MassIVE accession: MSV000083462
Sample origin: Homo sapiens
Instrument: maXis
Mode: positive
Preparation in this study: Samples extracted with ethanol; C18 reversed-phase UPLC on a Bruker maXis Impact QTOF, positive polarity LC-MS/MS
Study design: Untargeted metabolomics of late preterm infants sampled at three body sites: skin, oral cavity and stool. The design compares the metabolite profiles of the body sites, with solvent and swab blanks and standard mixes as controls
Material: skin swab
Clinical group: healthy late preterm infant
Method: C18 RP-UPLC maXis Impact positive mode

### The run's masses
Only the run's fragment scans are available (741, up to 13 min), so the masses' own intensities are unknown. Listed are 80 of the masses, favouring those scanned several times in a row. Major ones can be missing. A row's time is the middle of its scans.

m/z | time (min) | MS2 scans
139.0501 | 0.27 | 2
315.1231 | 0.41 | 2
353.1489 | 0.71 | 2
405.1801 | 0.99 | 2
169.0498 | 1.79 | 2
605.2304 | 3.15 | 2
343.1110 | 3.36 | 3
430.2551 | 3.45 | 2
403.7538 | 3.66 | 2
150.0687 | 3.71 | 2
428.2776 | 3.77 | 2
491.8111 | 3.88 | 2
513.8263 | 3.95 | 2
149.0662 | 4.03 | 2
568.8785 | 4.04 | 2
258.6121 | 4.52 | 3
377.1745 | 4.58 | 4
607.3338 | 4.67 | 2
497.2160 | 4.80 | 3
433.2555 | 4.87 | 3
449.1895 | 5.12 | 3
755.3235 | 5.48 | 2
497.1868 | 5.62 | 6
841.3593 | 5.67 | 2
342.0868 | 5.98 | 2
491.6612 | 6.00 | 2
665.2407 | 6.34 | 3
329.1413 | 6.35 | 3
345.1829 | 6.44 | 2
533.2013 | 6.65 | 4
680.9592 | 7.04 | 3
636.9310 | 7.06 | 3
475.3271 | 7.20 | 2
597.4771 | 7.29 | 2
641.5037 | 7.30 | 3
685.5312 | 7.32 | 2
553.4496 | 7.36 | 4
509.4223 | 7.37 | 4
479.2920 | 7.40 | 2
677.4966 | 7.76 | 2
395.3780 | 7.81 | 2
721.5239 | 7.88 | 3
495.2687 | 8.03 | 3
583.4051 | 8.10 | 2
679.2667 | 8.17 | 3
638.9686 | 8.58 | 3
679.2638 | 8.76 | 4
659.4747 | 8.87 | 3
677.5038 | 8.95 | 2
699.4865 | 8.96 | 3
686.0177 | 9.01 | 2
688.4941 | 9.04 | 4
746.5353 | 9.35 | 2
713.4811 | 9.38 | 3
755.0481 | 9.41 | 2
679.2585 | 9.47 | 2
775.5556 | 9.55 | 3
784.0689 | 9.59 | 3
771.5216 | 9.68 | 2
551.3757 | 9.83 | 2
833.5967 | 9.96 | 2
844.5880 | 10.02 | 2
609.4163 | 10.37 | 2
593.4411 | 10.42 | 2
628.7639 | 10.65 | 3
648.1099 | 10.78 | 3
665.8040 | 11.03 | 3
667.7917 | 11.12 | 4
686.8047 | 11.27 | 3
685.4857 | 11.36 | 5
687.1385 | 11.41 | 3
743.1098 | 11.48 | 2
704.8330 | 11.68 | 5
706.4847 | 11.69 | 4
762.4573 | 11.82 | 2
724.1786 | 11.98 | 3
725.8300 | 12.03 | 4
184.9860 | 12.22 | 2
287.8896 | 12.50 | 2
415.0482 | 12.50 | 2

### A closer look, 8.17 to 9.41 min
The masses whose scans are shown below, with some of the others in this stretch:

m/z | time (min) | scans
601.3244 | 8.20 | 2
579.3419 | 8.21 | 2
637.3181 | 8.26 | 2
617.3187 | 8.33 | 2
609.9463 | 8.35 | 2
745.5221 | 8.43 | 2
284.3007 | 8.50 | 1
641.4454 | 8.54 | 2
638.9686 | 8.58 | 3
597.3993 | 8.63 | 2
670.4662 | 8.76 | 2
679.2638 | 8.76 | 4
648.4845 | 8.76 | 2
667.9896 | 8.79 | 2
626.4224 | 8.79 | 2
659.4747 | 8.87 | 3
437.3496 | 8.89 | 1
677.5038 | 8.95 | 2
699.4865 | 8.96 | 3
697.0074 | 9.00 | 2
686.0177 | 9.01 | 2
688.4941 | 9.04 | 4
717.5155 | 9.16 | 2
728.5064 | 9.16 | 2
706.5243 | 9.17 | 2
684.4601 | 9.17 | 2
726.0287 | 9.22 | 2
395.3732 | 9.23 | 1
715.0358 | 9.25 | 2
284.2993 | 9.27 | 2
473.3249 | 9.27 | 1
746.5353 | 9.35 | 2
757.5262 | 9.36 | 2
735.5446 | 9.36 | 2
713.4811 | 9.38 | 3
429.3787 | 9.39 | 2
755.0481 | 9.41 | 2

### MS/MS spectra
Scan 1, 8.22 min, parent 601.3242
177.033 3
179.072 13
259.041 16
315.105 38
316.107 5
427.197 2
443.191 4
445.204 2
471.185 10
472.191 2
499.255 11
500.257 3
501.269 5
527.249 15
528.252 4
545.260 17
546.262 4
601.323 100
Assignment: Neutral losses: C4H8 to 545.260. Ranked ion formulas (unconfirmed): C30H49O12+ 0.17. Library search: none.

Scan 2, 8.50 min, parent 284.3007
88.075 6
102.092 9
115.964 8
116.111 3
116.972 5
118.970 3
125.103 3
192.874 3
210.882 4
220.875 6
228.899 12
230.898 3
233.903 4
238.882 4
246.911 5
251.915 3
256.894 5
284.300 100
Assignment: Reads as inorganic or metal-containing ion. Estimated probability 0.80.

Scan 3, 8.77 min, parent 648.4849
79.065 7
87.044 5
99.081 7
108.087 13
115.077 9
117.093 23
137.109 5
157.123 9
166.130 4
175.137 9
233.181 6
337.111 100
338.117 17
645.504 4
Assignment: By mass alone: 117.093 C6H13O2+, 87.044 C4H7O2+. No formula scored well. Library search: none.

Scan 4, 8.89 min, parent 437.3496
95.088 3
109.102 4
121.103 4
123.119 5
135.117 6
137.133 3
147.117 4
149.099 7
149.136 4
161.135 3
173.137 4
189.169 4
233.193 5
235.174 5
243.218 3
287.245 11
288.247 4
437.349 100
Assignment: By mass alone: 137.133 C10H17+, 123.119 C9H15+, 121.103 C9H13+, 109.102 C8H13+, 95.088 C7H11+. No formula scored well. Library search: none.

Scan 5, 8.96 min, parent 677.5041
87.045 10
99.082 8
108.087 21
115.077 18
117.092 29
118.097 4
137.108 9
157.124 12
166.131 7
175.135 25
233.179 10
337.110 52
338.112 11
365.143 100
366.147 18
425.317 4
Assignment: Best ion formula, uncertain: C37H70N2NaO7+. This scan alone may not settle the call.

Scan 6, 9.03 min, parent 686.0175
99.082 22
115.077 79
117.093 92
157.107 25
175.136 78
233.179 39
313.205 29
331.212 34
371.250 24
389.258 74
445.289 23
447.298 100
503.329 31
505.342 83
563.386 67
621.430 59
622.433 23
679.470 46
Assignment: By mass alone: 99.082 C6H11O+. No formula scored well. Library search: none.

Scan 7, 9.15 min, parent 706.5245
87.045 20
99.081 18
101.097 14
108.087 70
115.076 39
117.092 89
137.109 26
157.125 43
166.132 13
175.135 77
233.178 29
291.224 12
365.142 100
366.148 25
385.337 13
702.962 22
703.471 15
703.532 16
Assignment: Best ion formula, uncertain: C41H73NO6P+. This ion alone may not settle the call. Estimated probability 0.50.
Fragment ions: 87.045 C4H7O2+; 99.081 C6H11O+; 101.097 C6H13O+; 115.076 C6H11O2+; 117.092 C6H13O2+

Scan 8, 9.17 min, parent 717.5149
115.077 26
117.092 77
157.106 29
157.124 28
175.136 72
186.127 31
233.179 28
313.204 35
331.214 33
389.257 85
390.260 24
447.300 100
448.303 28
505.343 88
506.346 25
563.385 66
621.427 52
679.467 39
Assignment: By mass alone: 157.124 C9H17O2+. No formula scored well. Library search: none.

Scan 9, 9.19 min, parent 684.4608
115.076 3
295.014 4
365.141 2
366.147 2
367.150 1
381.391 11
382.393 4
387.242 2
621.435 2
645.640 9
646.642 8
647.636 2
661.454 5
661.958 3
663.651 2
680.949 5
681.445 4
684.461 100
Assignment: No formula scored well. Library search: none.

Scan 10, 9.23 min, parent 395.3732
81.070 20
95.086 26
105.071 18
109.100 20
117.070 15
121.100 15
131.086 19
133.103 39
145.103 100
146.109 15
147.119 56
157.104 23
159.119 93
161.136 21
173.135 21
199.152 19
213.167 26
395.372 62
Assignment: By mass alone: 95.086 C7H11+. No formula scored well. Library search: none.

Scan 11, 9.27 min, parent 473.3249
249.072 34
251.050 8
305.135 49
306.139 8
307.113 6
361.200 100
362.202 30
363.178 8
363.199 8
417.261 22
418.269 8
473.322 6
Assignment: Neutral losses: C4H8 to 417.261. No formula scored well. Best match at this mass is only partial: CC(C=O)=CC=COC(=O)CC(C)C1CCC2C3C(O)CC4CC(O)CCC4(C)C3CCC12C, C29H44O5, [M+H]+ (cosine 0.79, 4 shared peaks).

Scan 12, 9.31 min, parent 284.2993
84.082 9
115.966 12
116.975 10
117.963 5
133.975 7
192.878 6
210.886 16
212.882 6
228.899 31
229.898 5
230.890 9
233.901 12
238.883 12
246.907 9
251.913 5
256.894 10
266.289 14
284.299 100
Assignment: Reads as inorganic or metal-containing ion. Estimated probability 0.80.

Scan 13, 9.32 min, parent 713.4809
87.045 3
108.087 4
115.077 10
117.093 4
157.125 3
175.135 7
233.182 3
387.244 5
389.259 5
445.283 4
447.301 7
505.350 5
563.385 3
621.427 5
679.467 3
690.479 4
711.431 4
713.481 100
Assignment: By mass alone: 117.093 C6H13O2+, 115.077 C6H11O2+, 87.045 C4H7O2+. No formula scored well. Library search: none.

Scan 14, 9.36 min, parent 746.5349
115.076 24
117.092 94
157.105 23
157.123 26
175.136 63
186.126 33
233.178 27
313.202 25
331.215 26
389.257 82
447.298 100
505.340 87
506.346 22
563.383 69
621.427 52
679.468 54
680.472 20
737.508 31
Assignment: No formula scored well. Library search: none.

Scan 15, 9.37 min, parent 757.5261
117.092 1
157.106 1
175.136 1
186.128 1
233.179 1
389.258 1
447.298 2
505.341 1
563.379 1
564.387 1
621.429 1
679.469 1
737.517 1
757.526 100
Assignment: Best ion formula, uncertain: C42H75N2NaO6P+. This ion alone may not settle the call. Estimated probability 0.87.
Fragment ions: 117.092 C6H13O2+; 186.128 C13H16N+; 757.526 precursor

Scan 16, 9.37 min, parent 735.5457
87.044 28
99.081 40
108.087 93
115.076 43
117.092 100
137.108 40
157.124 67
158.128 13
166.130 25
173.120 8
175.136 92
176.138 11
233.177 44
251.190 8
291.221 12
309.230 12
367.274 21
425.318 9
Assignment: Best ion formula, uncertain: C42H76N2O6P+. This scan alone may not settle the call. Estimated probability 0.79.
Fragment ions: 87.044 C4H7O2+; 99.081 C6H11O+; 115.076 C6H11O2+; 117.092 C6H13O2+; 157.124 C9H17O2+

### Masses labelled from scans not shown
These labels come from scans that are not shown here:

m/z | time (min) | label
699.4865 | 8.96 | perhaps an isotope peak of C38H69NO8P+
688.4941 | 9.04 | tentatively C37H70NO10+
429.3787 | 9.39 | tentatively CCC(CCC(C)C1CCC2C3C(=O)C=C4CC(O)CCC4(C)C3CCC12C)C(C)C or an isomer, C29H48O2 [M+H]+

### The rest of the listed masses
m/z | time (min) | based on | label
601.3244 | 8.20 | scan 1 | unassigned
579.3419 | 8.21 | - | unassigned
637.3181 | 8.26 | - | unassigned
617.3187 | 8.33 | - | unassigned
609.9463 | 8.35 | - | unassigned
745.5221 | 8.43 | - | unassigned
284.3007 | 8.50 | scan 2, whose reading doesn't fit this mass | unassigned
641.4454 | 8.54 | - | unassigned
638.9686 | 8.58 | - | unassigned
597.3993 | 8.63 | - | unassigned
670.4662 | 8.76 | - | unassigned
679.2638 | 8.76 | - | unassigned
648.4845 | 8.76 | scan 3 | unassigned
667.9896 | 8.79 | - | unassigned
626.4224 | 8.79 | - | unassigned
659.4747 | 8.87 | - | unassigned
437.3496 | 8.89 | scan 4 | unassigned
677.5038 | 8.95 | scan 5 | tentatively C37H70N2NaO7+
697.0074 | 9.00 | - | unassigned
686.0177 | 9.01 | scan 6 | unassigned
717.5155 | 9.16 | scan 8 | unassigned
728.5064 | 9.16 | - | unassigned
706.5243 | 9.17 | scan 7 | tentatively C41H73NO6P+
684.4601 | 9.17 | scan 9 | unassigned
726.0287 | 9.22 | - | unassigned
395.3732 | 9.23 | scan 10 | unassigned
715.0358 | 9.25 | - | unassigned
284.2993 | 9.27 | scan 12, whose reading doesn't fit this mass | unassigned
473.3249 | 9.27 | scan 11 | unassigned
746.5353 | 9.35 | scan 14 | unassigned
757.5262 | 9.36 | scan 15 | tentatively C42H75N2NaO6P+
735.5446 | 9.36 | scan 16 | tentatively C42H76N2O6P+
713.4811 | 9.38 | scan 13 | unassigned
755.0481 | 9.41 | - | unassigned